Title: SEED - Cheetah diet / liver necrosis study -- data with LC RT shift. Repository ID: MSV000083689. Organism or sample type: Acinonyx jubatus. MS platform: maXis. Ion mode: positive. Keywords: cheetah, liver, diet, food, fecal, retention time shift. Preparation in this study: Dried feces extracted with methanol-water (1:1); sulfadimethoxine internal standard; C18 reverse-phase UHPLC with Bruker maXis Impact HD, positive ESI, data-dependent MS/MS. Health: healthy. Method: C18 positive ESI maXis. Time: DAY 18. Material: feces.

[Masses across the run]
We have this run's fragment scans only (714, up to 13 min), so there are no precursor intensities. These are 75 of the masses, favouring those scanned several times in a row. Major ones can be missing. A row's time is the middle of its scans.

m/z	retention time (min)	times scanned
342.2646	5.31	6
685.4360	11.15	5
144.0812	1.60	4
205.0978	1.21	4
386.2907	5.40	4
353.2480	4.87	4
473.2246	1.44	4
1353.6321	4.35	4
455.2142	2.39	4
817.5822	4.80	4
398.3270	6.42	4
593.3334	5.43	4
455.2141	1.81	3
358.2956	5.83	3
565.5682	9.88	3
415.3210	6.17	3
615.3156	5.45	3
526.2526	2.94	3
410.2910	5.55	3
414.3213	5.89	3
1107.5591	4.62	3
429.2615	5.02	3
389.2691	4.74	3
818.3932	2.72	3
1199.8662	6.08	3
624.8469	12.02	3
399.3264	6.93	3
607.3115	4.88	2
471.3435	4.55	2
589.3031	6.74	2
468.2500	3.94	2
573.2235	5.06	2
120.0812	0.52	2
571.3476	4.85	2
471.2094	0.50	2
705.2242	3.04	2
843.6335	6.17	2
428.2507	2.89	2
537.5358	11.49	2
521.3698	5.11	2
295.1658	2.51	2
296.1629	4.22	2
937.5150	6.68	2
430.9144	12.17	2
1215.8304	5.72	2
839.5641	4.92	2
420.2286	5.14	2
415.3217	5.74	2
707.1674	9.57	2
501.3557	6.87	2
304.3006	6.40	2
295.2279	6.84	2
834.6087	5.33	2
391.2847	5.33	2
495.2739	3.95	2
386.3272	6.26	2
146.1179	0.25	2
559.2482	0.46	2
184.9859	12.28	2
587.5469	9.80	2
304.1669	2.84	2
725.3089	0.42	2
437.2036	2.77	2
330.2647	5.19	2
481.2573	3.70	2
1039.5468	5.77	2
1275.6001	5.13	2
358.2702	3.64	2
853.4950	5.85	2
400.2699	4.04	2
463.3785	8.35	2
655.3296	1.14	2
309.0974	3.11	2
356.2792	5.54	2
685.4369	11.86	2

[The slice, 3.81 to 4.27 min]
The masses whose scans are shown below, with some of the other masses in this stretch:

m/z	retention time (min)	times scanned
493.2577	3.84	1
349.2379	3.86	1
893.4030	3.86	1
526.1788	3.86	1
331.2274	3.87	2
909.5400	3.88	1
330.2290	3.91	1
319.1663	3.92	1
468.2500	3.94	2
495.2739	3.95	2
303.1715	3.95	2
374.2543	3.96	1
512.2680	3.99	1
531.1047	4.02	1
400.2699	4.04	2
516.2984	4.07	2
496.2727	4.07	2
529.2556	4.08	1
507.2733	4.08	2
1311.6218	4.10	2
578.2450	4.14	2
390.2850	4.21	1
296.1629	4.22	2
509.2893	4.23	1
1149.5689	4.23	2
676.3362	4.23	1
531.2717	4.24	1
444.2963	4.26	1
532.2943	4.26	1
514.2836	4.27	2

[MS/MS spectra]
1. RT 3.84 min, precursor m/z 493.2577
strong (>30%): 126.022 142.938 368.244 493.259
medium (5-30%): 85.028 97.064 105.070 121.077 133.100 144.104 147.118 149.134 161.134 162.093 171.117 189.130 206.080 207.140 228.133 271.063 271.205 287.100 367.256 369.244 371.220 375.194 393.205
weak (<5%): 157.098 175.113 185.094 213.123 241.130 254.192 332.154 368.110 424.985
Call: Fragments with one fitting formula: 171.117 C13H15+, 147.118 C11H15+, 121.077 C7H9N2+, 105.070 C8H9+, 85.028 C4H5O2+. No confident formula. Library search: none.

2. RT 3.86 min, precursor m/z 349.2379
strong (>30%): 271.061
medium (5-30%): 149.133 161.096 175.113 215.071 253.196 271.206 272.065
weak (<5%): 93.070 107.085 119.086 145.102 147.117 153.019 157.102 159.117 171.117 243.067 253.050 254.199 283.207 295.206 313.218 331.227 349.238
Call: C21H33O4+; most likely C21H32O4 as [M+H]+. No structure assigned. Some main peaks are unassigned, so the spectrum may be mixed.

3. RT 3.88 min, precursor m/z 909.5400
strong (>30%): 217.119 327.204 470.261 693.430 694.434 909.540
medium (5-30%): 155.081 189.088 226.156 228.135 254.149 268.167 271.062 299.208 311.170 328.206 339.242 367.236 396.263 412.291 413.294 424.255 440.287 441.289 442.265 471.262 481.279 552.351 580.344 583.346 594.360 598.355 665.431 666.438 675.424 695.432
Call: Best ion formula, uncertain: C42H73N10O12+.
Annotated peaks:
  155.081: C5H9N5O+•
  217.119: C9H17N2O4+
  226.156: C11H20N3O2+
  228.135: C10H18N3O3+
  268.167: C13H22N3O3+
  299.208: C14H27N4O3+
  909.540: C42H73N10O12+ precursor

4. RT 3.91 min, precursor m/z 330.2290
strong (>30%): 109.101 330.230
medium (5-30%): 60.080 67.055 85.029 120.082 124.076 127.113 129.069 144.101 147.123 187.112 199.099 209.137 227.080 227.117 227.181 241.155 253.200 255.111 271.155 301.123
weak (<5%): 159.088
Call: Ion formula C17H32NO5+; adduct and structure open. Class: Fatty Acyls. A better scan would help confirm this.
Annotated peaks:
  67.055: C5H7+
  85.029: C4H5O2+
  109.101: C8H13+
  124.076: C7H10NO+
  127.113: C8H15O+
  271.155: C14H23O5+ loss of C3H9N
  330.230: C17H32NO5+ precursor

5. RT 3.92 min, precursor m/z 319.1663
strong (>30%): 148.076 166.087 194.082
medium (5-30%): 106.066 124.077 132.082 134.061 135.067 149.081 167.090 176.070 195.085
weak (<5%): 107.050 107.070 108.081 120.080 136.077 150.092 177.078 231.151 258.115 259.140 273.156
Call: C17H23N2O4+; most likely C17H22N2O4 as [M+H]+. No structure assigned.
Annotated peaks:
  106.066: C7H8N+
  124.077: C7H10NO+ loss of C10H13NO3
  132.082: C9H10N+ loss of C8H13NO4
  134.061: C8H8NO+ loss of C9H15NO3
  135.067: C8H9NO+•
  148.076: C9H10NO+ loss of C8H13NO3
  166.087: C9H12NO2+ loss of C8H11NO2
  194.082: C10H12NO3+ loss of C7H11NO

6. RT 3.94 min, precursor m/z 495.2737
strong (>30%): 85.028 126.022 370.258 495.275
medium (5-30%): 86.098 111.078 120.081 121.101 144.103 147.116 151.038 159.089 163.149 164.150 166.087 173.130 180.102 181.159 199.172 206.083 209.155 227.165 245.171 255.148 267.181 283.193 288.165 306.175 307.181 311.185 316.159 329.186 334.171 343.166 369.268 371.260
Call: C22H43N2O8S+; most likely C22H42N2O8S as [M+H]+. No structure assigned.
Chance of each structure for C22H42N2O8S [M+H]+:
  C[N+](C)(C)CC(CC(=O)[O-])OC(=O)CCCCCCCCCCCC(=O)NCCS(=O)(=O)O (in silico) (0.21)
  other (0.79)
Annotated peaks:
  85.028: C4H5O2+
  120.081: C8H10N+
  126.022: C2H8NO3S+
  144.103: C7H14NO2+
  147.116: C11H15+
  163.149: C12H19+
  166.087: C9H12NO2+
  180.102: C10H14NO2+
  181.159: C12H21O+
  209.155: C13H21O2+
  227.165: C13H23O3+
  267.181: C12H27O6+
  283.193: C19H25NO+•
  306.175: C14H28NO4S+ loss of C8H15NO4
  311.185: C17H27O5+
  316.159: C15H26NO4S+ loss of C7H17NO4
  329.186: C19H25N2O3+
  334.171: C15H28NO5S+ loss of C7H15NO3
  370.258: C20H36NO5+ loss of C2H7NO3S
  495.275: C22H43N2O8S+ precursor

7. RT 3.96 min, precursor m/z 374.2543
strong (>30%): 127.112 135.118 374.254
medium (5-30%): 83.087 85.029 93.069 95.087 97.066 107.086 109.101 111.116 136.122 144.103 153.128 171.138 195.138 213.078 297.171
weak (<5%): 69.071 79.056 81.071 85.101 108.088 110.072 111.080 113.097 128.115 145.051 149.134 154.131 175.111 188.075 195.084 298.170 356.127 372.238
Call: C19H36NO6+; most likely C19H35NO6 as [M+H]+. No structure assigned.
Chance of each structure for C19H35NO6 [M+H]+:
  CCCCCC(O)C1CCC(CC(=O)OC(CC(=O)[O-])C[N+](C)(C)C)O1 (in silico) (0.12)
  other (0.88)
Annotated peaks:
  85.029: C4H5O2+
  97.066: C6H9O+
  107.086: C8H11+
  109.101: C8H13+
  111.080: C7H11O+
  111.116: C8H15+
  113.097: C7H13O+
  127.112: C8H15O+
  135.118: C10H15+
  144.103: C7H14NO2+
  145.051: C6H9O4+
  153.128: C10H17O+
  171.138: C10H19O2+
  195.138: C12H19O2+ loss of C7H17NO4
  297.171: C16H25O5+
  374.254: C19H36NO6+ precursor

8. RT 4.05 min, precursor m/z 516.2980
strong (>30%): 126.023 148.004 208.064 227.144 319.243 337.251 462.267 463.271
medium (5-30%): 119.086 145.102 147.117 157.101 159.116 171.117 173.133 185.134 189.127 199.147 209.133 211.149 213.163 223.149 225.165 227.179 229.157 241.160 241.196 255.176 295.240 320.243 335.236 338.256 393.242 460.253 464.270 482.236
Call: C26H46NO7S+; most likely C26H45NO7S as [M+H]+. No structure assigned. Class: Steroids and steroid derivatives.
Chance of each structure for C26H45NO7S [M+H]+:
  CC(CCC(=O)NCCS(=O)(=O)O)C1CCC2C3(O)CCC4CC(O)CCC4(C)C3CC(O)C12C (0.06)
  Taurocholic acid, CC(CCC(=O)NCCS(=O)(=O)O)C1CCC2C3C(O)CC4CC(O)CCC4(C)C3CC(O)C12C (0.05)
  other (0.89)
Annotated peaks:
  119.086: C9H11+
  126.023: C2H8NO3S+
  145.102: C11H13+
  147.117: C11H15+
  157.101: C12H13+
  171.117: C13H15+
  173.133: C13H17+
  185.134: C14H17+
  189.127: C13H17O+
  208.064: C7H14NO4S+
  209.133: C16H17+
  211.149: C16H19+
  223.149: C17H19+
  225.165: C17H21+
  227.144: C16H19O+
  227.179: C17H23+
  241.160: C17H21O+
  241.196: C18H25+
  255.176: C18H23O+
  319.243: C24H31+
  320.243: C16H34NO5+ loss of C10H12O2S
  462.267: C26H40NO4S+ loss of 3 H2O

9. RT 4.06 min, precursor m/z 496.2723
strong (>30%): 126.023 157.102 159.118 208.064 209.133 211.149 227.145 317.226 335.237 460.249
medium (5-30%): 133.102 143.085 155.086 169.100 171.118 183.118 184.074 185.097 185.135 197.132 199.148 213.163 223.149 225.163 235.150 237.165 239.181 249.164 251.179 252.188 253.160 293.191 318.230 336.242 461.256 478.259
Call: Ion formula C26H42NO6S+; adduct and structure open. Class: Steroids and steroid derivatives.
Annotated peaks:
  126.023: C2H8NO3S+
  133.102: C10H13+
  155.086: C12H11+
  157.102: C12H13+
  159.118: C12H15+
  171.118: C13H15+
  183.118: C14H15+
  185.097: C13H13O+
  199.148: C15H19+
  208.064: C7H14NO4S+
  209.133: C16H17+
  211.149: C16H19+
  223.149: C17H19+
  237.165: C18H21+
  239.181: C18H23+
  249.164: C19H21+
  253.160: C18H21O+
  317.226: C24H29+
  335.237: C24H31O+

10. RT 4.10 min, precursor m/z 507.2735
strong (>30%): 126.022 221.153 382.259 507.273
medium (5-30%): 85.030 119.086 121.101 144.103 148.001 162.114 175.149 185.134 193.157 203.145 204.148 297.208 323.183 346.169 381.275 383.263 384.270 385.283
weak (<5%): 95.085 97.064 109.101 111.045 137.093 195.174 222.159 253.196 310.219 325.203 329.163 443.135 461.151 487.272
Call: Best ion formula, uncertain: C23H43N2O8S+.
Annotated peaks:
  97.064: C6H9O+
  109.101: C8H13+
  111.045: C6H7O2+
  119.086: C9H11+
  121.101: C9H13+
  126.022: C2H8NO3S+
  137.093: C4H13N2O3+
  144.103: C7H14NO2+
  162.114: C7H16NO3+
  175.149: C13H19+
  185.134: C14H17+
  253.196: C19H25+
  297.208: C17H29O4+
  310.219: C21H28NO+
  323.183: C13H27N2O7+ loss of C10H16OS
  325.203: C18H29O5+ loss of C5H14N2O3S
  329.163: C13H29O7S+ loss of C10H14N2O
  346.169: C16H28NO5S+ loss of C7H15NO3
  381.275: C21H37N2O4+ loss of C2H6O4S
  382.259: C21H36NO5+ loss of C2H7NO3S
  507.273: C23H43N2O8S+ precursor

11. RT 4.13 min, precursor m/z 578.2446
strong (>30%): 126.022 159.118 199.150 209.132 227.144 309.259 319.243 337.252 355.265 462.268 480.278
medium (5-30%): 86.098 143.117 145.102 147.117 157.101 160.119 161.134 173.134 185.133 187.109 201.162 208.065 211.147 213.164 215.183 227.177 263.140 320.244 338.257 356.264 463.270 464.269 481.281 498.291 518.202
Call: Ion formula C26H44NO9S2+; adduct and structure open. Class: Steroids and steroid derivatives.
Annotated peaks:
  86.098: C5H12N+
  126.022: C2H8NO3S+
  145.102: C11H13+
  147.117: C11H15+
  157.101: C12H13+
  159.118: C12H15+
  185.133: C14H17+
  199.150: C15H19+
  208.065: C7H14NO4S+
  213.164: C16H21+
  215.183: C13H27S+
  227.144: C16H19O+
  309.259: C23H33+
  319.243: C24H31+
  337.252: C24H33O+
  355.265: C24H35O2+
  356.264: C20H38NO2S+
  464.269: C22H42NO7S+ loss of C4H2O2S
  480.278: C26H42NO5S+ loss of H2O4S
  498.291: C26H44NO6S+ loss of SO3

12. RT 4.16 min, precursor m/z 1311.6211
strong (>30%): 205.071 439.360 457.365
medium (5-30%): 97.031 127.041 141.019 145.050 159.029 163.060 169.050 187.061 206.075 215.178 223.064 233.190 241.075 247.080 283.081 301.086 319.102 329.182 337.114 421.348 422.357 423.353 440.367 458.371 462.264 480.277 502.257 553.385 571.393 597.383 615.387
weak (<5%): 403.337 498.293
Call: Ion formula C61H99O30+; adduct and structure open. Class: Organooxygen compounds.
Annotated peaks:
  141.019: C6H5O4+
  145.050: C6H9O4+
  159.029: C6H7O5+
  169.050: C8H9O4+
  187.061: C8H11O5+
  205.071: C8H13O6+
  233.190: C16H25O+
  283.081: C13H15O7+
  301.086: C20H13O3+
  319.102: C13H19O9+
  329.182: C13H29O9+
  337.114: C13H21O10+
  403.337: C30H43+
  421.348: C30H45O+
  439.360: C30H47O2+
  440.367: C30H48O2+•

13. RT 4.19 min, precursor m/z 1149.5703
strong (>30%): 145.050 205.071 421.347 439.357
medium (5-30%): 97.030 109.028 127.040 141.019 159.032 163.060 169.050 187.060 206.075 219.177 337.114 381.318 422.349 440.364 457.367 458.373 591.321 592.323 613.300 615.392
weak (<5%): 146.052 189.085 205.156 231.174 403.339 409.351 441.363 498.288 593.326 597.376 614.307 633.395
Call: C55H89O25+; most likely C55H88O25 as [M+H]+. No structure assigned.
Chance of each structure for C55H88O25 [M+H]+:
  CC(=O)OCC1OC(OC2C(O)COC(OC3C(O)C(C)(C)CC4C5=CCC6C7(C)CCC(OC8OC(C(=O)O)C(O)C(O)C8OC8OC(CO)C(O)C(O)C8O)C(C)(CO)C7CCC6(C)C5(C)CCC43C)C2O)C(O)C(O)C1O (in silico) (0.11)
  other (0.89)
Annotated peaks:
  109.028: C6H5O2+
  127.040: C6H7O3+
  141.019: C6H5O4+
  145.050: C6H9O4+
  163.060: C6H11O5+
  169.050: C8H9O4+
  187.060: C8H11O5+
  205.071: C8H13O6+
  337.114: C13H21O10+
  381.318: C27H41O+
  421.347: C30H45O+
  439.357: C30H47O2+

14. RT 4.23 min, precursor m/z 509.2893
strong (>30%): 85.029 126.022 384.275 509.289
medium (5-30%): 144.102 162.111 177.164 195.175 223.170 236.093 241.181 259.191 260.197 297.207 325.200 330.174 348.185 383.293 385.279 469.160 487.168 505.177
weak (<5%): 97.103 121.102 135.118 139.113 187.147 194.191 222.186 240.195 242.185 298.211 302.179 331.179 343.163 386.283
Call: C23H45N2O8S+; most likely C23H44N2O8S as [M+H]+. No structure assigned. Class: Fatty Acyls.
Chance of each structure for C23H44N2O8S [M+H]+:
  C[N+](C)(C)CC(CC(=O)[O-])OC(=O)CCCCCCCCCCCCC(=O)NCCS(=O)(=O)O (in silico) (0.22)
  other (0.78)
Annotated peaks:
  85.029: C4H5O2+
  121.102: C9H13+
  126.022: C2H8NO3S+
  135.118: C10H15+
  144.102: C7H14NO2+
  177.164: C13H21+
  194.191: C13H24N+
  195.175: C13H23O+
  223.170: C14H23O2+
  236.093: C12H14NO4+
  241.181: C14H25O3+
  259.191: C14H27O4+
  297.207: C17H29O4+
  330.174: C16H28NO4S+ loss of C7H17NO4
  348.185: C16H30NO5S+ loss of C7H15NO3
  383.293: C21H39N2O4+ loss of C2H6O4S
  384.275: C21H38NO5+ loss of C2H7NO3S
  509.289: C23H45N2O8S+ precursor

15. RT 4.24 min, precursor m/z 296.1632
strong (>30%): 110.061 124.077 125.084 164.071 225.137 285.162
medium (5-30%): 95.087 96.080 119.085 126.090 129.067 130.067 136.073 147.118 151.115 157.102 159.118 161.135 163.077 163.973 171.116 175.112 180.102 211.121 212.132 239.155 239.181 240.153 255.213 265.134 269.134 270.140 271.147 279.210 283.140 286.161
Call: Fragments with one fitting formula: 159.118 C12H15+, 157.102 C12H13+, 147.118 C11H15+, 124.077 C7H10NO+, 110.061 C6H8NO+. Candidate ion formulas, none certain: C19H22NO2+, score 0.31. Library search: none.

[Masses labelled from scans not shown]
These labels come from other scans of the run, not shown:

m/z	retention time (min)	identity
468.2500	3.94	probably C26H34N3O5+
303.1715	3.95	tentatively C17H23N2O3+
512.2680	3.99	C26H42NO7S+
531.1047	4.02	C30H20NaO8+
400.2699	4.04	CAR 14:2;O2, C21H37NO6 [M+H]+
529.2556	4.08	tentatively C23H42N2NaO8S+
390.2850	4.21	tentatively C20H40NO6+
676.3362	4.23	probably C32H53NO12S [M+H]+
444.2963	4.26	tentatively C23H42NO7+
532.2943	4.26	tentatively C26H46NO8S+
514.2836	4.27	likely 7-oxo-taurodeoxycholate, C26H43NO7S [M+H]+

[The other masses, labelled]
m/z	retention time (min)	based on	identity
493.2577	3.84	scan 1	unknown
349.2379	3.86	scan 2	probably C21H32O4 [M+H]+ (the spectrum may be mixed)
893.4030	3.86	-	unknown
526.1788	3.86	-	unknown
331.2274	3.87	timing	probably [M+H-H2O]+ of the molecule that gives 349.2379 (C21H32O4)
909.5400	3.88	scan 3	tentatively C42H73N10O12+
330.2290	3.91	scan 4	probably C17H32NO5+
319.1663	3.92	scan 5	probably C17H22N2O4 [M+H]+
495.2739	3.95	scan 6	probably C22H42N2O8S [M+H]+
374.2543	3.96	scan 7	probably C19H35NO6 [M+H]+
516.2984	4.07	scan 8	probably C26H45NO7S [M+H]+
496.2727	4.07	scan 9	C26H42NO6S+
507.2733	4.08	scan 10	tentatively C23H43N2O8S+
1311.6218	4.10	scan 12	C61H99O30+
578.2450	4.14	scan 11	C26H44NO9S2+
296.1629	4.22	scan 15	unknown
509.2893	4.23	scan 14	probably C23H44N2O8S [M+H]+
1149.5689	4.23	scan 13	probably C55H88O25 [M+H]+
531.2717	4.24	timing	probably [M+Na]+ of the molecule that gives 509.2893 (C23H44N2O8S)

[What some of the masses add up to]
- At 3.86 min, 2 masses probably come from one molecule, C21H32O4: 349.2379 [M+H]+ and 331.2274 [M+H-H2O]+.
- At 4.23 min, 2 masses probably come from one molecule, C23H44N2O8S: 509.2893 [M+H]+ and 531.2717 [M+Na]+.